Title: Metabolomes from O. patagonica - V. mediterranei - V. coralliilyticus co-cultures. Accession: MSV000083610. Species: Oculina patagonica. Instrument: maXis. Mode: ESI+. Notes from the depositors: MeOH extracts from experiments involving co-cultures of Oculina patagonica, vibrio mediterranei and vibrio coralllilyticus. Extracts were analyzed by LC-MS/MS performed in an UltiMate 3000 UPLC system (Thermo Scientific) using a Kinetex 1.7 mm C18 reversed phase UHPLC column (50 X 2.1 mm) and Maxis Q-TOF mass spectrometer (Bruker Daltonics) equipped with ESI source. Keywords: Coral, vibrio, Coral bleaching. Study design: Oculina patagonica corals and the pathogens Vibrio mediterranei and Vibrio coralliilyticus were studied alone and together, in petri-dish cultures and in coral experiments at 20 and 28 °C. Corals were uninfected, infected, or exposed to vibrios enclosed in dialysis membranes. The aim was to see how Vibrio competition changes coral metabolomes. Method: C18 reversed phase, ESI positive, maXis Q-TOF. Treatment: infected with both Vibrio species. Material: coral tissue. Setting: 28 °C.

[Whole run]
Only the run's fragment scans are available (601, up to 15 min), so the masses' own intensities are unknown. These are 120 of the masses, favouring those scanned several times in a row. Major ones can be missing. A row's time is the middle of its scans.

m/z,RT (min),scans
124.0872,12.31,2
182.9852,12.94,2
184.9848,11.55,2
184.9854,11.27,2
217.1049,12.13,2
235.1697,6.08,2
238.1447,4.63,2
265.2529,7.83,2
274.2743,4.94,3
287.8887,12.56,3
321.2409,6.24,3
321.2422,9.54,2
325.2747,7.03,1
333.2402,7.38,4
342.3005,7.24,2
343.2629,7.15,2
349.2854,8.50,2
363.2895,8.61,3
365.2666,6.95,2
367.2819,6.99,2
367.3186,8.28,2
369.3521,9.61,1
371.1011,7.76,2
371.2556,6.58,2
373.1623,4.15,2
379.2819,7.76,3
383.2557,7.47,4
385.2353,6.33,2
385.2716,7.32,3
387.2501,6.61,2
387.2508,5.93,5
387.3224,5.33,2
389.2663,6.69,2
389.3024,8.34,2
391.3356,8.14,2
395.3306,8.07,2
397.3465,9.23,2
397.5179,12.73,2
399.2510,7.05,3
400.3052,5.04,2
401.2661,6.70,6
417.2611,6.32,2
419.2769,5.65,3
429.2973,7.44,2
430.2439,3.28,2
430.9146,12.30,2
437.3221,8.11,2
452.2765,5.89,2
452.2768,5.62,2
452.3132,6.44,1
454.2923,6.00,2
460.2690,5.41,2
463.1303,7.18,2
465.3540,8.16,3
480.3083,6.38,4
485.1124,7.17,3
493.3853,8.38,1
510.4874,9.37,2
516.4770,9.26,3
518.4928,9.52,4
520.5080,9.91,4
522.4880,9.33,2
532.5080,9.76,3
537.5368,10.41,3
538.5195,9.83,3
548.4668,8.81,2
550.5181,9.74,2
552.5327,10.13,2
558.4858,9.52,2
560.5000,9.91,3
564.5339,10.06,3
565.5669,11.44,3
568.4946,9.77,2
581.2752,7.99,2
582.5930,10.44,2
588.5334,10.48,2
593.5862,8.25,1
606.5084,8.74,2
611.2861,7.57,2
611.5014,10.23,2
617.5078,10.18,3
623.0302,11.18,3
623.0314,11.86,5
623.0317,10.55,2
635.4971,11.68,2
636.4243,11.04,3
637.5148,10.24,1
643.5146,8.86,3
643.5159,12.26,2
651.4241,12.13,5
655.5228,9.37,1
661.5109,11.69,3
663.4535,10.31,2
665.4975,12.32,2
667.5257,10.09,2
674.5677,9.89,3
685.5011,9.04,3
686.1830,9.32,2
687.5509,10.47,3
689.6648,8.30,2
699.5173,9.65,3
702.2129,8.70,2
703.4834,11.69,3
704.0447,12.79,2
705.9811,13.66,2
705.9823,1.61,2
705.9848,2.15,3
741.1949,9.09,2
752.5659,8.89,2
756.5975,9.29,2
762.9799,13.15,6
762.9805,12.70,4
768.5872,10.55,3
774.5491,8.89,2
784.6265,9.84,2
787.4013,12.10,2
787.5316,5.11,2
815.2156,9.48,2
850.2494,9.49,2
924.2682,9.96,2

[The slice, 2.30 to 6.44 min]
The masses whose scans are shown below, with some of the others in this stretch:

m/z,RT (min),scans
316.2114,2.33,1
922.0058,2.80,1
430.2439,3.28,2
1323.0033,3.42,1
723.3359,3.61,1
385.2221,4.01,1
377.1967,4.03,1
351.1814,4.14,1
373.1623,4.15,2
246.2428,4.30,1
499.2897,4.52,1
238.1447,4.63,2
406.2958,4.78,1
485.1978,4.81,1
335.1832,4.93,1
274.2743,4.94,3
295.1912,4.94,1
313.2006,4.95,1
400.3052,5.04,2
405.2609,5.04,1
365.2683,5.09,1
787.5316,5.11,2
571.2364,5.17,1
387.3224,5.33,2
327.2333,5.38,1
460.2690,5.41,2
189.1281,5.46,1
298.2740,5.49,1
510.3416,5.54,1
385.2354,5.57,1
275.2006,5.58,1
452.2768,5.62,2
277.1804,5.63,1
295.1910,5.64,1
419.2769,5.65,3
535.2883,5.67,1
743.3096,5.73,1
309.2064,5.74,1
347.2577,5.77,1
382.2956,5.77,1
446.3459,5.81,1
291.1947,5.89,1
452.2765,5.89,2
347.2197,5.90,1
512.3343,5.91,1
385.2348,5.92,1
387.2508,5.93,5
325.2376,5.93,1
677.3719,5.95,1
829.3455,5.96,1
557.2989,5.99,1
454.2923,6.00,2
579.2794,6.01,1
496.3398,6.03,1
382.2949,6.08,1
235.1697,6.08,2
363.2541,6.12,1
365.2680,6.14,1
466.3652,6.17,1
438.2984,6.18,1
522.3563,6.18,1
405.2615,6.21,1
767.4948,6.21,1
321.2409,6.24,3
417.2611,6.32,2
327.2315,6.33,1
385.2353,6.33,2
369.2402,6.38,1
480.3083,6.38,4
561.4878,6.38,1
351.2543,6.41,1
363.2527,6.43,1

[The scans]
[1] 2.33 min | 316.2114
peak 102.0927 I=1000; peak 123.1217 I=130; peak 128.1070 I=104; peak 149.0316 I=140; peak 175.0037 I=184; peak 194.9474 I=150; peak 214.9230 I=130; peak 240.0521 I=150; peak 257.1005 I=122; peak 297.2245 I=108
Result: Ion formula probably C16H30NO5+. The call may need more than this one scan.

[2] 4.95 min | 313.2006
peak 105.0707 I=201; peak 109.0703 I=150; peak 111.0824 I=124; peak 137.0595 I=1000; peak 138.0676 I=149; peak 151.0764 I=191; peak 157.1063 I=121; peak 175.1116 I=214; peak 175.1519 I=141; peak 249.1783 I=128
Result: C17H29O5+; most likely C17H28O5 as [M+H]+. No structure assigned.

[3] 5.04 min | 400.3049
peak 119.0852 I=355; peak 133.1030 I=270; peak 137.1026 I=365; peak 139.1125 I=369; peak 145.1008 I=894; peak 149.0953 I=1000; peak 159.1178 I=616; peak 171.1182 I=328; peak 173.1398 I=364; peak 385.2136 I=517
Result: Fragment formulas: 149.0953 C10H13O+, 145.1008 C11H13+. Ion formula probably C22H42NO5+.

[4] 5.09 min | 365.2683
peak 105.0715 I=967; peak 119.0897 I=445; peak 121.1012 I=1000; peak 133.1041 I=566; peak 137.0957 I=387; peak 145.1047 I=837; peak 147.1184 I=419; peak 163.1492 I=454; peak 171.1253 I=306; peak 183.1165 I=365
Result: Assigned ions: 163.1492 C12H19+, 121.1012 C9H13+. The ion is C22H37O4+. Some main peaks are unassigned, so the spectrum may be mixed.

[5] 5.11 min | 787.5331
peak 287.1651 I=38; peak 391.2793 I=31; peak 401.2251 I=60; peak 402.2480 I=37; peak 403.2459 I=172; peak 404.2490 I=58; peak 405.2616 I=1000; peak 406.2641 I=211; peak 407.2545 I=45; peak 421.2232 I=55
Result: Ion formula probably C44H76NaO10+.

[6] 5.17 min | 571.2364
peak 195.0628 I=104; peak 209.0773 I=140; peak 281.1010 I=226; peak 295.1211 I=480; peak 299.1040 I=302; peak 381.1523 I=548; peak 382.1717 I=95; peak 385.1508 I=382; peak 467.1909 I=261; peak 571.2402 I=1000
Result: C25H40NaO13+; most likely C25H40O13 as [M+Na]+. No structure assigned.
Possible structures for C25H40O13 [M+Na]+ (probability):
  COC(=O)CC(C)OC(=O)CC(C)OC(=O)CC(C)OC(=O)CC(C)OC(=O)CC(C)OC(=O)CC(C)O (in silico) (0.18)
  CCC(O)C(=O)OC(CC)C(=O)OC(CC)C(=O)OC(CC)C(=O)OC(CC)C(=O)OC(CC)C(=O)OC (0.04)
  something else (0.78)

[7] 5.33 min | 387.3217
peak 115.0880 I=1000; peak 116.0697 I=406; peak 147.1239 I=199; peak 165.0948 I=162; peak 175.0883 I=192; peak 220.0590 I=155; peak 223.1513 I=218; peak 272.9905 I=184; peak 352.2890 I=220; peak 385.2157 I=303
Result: The ion is C21H43N2O4+. This scan alone may not settle the call. Some main peaks are unassigned, so the spectrum may be mixed.

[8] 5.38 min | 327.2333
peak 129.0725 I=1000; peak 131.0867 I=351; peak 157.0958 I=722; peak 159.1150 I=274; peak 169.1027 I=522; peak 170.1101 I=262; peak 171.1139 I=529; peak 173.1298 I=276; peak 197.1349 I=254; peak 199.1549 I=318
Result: Assigned product ions: 169.1027 C13H13+, 131.0867 C10H11+. Ion formula probably C22H31O2+. Some main peaks are unassigned, so the spectrum may be mixed.

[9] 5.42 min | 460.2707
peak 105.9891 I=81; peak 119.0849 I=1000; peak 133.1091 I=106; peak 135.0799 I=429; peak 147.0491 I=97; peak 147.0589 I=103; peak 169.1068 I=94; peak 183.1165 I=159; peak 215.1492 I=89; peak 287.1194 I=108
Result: The ion is C26H38NO6+. This scan alone may not settle the call.

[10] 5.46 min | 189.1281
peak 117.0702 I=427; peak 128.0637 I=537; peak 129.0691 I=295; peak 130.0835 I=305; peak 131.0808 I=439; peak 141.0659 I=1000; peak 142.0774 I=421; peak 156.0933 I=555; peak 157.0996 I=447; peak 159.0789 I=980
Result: Assigned product ions: 129.0691 C10H9+, 117.0702 C9H9+. Ion formula probably C13H17O+. Some main peaks are unassigned, so the spectrum may be mixed.

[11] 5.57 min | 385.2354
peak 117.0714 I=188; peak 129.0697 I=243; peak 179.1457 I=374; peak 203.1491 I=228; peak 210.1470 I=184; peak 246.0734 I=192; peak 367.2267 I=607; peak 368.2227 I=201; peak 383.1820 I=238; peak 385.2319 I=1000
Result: Losses from the precursor: H2O to 367.2267. Fragments with one fitting formula: 129.0697 C10H9+.

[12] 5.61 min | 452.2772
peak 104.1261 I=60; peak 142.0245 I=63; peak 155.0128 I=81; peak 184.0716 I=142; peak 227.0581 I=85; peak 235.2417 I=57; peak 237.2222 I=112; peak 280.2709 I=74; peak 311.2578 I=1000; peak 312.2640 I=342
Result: Fragment formulas: 311.2578 C19H35O3+, 237.2222 C16H29O+, 235.2417 C17H31+. The ion is C21H43NO7P+. Class: Glycerophospholipids.

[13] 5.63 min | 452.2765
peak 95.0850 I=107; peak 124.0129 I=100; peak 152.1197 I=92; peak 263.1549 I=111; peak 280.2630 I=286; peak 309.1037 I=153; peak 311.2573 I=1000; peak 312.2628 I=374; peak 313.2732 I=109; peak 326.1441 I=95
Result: Fragment formulas: 313.2732 C19H37O3+, 311.2573 C19H35O3+, 280.2630 C18H34NO+, 95.0850 C7H11+. Ion formula probably C21H43NO7P+. Class: Glycerophospholipids.

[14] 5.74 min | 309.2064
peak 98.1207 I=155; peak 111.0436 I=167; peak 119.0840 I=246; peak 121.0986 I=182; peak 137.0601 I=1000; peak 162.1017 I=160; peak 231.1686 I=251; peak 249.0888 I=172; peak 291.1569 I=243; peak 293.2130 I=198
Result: Assigned ions: 137.0601 C8H9O2+, 111.0436 C6H7O2+. Ion formula probably C18H29O4+. Some main peaks are unassigned, so the spectrum may be mixed.

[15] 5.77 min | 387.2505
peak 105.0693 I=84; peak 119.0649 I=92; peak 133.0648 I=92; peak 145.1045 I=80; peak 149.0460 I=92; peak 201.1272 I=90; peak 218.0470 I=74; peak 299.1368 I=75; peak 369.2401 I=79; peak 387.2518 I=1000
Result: Fragments: 369.2401 C22H34NaO3+, 201.1272 C14H17O+, 133.0648 C9H9O+, 105.0693 C8H9+. Ion formula probably C22H36NaO4+.

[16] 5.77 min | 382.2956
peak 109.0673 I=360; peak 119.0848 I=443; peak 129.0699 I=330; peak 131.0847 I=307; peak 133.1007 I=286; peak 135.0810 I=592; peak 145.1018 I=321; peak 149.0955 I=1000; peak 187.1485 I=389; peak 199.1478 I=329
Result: C22H40NO4+; most likely C22H36O4 as [M+NH4]+. No structure assigned.

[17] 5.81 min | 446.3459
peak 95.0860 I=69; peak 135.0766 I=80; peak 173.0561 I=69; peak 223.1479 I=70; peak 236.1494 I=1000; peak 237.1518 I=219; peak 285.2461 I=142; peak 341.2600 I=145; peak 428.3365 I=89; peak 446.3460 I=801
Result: Ion formula probably C24H48NO6+.

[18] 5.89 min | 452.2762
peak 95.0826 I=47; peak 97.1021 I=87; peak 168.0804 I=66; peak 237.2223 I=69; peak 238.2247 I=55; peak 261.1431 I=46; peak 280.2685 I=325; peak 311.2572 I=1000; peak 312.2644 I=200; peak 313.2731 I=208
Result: LPE 16:1, C21H42NO7P, [M+H]+; lysophosphatidylethanolamine by its class-specific fragments. The chain is known only by its carbons and double bonds.

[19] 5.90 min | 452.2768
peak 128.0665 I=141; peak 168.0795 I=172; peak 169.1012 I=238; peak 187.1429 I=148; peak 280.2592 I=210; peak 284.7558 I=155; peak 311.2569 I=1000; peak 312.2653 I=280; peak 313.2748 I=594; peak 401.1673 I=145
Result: Fragments: 313.2748 C19H37O3+, 311.2569 C19H35O3+. Lipid: LPE 16:1 (C21H42NO7P, [M+H]+).

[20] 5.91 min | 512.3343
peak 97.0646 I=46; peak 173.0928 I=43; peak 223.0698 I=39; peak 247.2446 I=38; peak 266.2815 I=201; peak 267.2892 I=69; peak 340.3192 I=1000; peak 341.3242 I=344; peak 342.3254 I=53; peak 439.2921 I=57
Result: Ion formula probably C24H51NO8P+.
Possible structures for C24H51NO8P [M]+ (probability):
  CCCCCCCCCCCCCCCC(=O)C(C(O)O[P+]([O-])(O)OCC(O)CO)[N+](C)(C)C (0.15)
  something else (0.85)

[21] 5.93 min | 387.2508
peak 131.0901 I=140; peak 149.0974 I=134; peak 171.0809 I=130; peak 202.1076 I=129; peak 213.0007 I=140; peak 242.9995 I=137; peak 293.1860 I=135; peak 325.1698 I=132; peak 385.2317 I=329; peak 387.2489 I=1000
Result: Ion formula probably C22H36NaO4+.

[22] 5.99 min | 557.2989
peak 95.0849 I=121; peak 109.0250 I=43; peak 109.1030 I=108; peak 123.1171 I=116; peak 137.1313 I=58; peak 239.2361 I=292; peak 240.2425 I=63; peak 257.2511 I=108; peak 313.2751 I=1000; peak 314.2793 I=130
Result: Peaks explained: 313.2751 C19H37O3+, 239.2361 C16H31O+, 123.1171 C9H15+, 95.0849 C7H11+. Tentatively the lipid SQMG 16:0 (C25H48O11S, [M+H]+).

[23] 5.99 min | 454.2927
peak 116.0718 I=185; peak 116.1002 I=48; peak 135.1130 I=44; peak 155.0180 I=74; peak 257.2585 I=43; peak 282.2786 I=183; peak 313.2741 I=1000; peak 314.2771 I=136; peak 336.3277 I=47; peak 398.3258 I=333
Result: Peaks explained: 313.2741 C19H37O3+, 282.2786 C18H36NO+, 116.0718 C5H10NO2+. LPE 16:0, C21H44NO7P, [M+H]+; lysophosphatidylethanolamine by its class-specific fragments. The spectrum gives chain length, not branching or attachment site.

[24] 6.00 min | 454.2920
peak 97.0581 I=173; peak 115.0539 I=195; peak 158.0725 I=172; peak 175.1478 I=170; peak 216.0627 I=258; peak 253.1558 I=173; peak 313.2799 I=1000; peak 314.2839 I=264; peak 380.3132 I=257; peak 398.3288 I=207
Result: Ion formula probably C21H45NO7P+.

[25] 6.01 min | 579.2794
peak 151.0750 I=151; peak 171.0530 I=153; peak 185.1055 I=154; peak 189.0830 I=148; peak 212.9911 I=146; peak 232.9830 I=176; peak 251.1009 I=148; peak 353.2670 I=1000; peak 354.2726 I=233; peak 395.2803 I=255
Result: Comes out with scan 22, and the two masses fit one molecule, C25H48O11S, as [M+H]+ there and [M+Na]+ here. That would make the ion C25H48NaO11S+.

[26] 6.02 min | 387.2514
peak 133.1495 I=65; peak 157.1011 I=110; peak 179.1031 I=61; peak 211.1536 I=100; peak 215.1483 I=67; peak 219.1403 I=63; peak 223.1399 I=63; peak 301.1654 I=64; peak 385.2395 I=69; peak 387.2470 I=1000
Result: Fragments with one fitting formula: 157.1011 C12H13+.

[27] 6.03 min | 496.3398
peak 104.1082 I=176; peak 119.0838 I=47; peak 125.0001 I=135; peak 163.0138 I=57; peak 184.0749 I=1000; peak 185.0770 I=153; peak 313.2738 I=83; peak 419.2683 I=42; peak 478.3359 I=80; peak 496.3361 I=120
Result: Fragments are those of a lysophosphatidylcholine. Mass fits LPC 16:0, C24H50NO7P, as [M+H]+.

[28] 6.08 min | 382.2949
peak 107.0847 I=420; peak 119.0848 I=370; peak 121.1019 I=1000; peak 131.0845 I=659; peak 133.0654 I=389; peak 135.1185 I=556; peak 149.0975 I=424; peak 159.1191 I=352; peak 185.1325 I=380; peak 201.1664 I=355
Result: Ion formula probably C22H40NO4+. Some main peaks are unassigned, so the spectrum may be mixed.

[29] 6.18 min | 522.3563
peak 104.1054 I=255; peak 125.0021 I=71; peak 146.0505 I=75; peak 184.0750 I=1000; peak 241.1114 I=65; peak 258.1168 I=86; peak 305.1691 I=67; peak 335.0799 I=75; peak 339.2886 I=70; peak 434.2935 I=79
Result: The ion is C26H53NO7P+.

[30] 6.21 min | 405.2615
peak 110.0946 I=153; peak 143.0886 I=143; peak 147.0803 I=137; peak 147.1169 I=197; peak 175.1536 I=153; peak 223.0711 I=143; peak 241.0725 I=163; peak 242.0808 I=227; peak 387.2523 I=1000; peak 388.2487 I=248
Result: Ranked ion formulas (unconfirmed): C19H37N2O7+ 0.11. Losses from the precursor: H2O to 387.2523. Fragments with one fitting formula: 147.1169 C11H15+.

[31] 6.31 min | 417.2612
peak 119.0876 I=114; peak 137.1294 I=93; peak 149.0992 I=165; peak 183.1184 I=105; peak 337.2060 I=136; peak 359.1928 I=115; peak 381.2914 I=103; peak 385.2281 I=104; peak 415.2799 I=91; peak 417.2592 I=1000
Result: C23H38NaO5+; most likely C23H38O5 as [M+Na]+. No structure assigned.

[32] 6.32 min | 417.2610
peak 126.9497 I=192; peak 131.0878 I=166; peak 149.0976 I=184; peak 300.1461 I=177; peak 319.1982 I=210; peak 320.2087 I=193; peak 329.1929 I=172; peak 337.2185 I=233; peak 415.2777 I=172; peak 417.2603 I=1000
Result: Ion formula probably C23H38NaO5+. This scan alone may not settle the call.

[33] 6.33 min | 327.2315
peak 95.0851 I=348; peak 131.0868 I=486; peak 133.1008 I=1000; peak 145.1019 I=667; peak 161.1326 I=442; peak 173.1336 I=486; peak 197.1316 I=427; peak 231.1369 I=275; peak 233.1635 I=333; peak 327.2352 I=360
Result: Ion formula probably C22H31O2+.

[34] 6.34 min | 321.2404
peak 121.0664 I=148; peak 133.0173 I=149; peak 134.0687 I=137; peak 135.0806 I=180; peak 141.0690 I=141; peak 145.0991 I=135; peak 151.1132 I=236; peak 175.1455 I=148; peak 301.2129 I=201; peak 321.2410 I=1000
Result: Ion formula probably C20H33O3+. This scan alone may not settle the call. Some main peaks are unassigned, so the spectrum may be mixed.

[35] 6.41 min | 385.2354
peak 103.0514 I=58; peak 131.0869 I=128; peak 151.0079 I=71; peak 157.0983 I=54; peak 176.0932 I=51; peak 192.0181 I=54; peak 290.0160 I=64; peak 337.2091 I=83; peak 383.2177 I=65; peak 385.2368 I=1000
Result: The ion is C22H34NaO4+. This ion alone may not settle the call.

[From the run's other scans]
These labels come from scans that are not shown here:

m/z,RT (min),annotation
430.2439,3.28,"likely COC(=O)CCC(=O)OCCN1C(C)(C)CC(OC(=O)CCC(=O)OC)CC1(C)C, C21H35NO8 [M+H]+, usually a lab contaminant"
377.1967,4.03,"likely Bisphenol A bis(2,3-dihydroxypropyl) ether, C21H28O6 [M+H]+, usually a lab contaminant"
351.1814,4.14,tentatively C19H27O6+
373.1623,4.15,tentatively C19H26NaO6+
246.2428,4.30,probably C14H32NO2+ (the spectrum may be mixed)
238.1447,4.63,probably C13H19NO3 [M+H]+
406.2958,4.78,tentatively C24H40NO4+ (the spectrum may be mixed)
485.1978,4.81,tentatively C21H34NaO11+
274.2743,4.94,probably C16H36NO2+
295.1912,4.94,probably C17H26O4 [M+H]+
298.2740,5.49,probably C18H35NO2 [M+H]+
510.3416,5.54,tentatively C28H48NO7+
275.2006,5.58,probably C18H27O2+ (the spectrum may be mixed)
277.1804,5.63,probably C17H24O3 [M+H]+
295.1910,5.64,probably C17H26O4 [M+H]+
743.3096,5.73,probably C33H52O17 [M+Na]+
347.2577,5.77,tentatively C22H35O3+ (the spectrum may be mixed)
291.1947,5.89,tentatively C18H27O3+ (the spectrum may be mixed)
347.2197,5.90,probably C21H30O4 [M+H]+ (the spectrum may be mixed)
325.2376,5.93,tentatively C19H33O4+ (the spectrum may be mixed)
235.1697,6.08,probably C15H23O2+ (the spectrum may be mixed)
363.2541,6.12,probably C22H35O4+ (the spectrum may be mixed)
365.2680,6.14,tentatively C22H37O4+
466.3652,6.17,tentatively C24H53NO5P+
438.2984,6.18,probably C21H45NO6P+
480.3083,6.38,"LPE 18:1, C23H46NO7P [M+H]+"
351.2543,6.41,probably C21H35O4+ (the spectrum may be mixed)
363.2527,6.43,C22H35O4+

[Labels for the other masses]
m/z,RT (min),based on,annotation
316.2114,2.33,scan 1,tentatively C16H30NO5+
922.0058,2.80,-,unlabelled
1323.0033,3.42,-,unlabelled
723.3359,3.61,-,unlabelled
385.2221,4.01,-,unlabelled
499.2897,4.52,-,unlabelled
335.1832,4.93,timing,probably [M+Na]+ of the molecule that gives 313.2006 (C17H28O5)
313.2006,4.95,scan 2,probably C17H28O5 [M+H]+
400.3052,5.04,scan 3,tentatively C22H42NO5+
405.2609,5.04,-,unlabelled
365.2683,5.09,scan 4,probably C22H37O4+ (the spectrum may be mixed)
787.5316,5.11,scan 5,tentatively C44H76NaO10+
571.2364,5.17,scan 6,probably C25H40O13 [M+Na]+
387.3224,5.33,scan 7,probably C21H43N2O4+ (the spectrum may be mixed)
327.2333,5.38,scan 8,tentatively C22H31O2+ (the spectrum may be mixed)
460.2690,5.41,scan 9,probably C26H38NO6+
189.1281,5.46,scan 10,tentatively C13H17O+ (the spectrum may be mixed)
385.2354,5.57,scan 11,unlabelled
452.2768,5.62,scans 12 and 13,C21H43NO7P+
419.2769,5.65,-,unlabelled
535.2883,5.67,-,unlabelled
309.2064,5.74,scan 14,tentatively C18H29O4+ (the spectrum may be mixed)
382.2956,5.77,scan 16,probably C22H36O4 [M+NH4]+
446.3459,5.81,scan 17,tentatively C24H48NO6+
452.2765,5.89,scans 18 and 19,"LPE 16:1, C21H42NO7P [M+H]+"
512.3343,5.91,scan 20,tentatively C24H51NO8P+
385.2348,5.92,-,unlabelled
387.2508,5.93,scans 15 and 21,tentatively C22H36NaO4+
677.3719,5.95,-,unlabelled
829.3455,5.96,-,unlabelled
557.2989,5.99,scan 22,"tentatively SQMG 16:0, C25H48O11S [M+H]+"
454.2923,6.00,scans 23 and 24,"LPE 16:0, C21H44NO7P [M+H]+"
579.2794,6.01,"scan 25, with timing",probably [M+Na]+ of the molecule that gives 557.2989 (tentatively SQMG 16:0)
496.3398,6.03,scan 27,"LPC 16:0, C24H50NO7P [M+H]+"
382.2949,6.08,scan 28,tentatively C22H40NO4+ (the spectrum may be mixed)
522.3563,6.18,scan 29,C26H53NO7P+
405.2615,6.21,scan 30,unlabelled
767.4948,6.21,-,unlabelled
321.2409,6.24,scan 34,tentatively C20H33O3+ (the spectrum may be mixed)
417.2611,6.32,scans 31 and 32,probably C23H38O5 [M+Na]+
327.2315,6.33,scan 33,tentatively C22H31O2+
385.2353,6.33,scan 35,probably C22H34NaO4+
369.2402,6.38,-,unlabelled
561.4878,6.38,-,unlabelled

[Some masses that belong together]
- At 4.95 min, 2 masses probably come from one molecule, C17H28O5: 313.2006 [M+H]+ and 335.1832 [M+Na]+.
- At 5.99 min, 2 masses probably come from one molecule, tentatively SQMG 16:0 (C25H48O11S): 557.2989 [M+H]+ and 579.2794 [M+Na]+.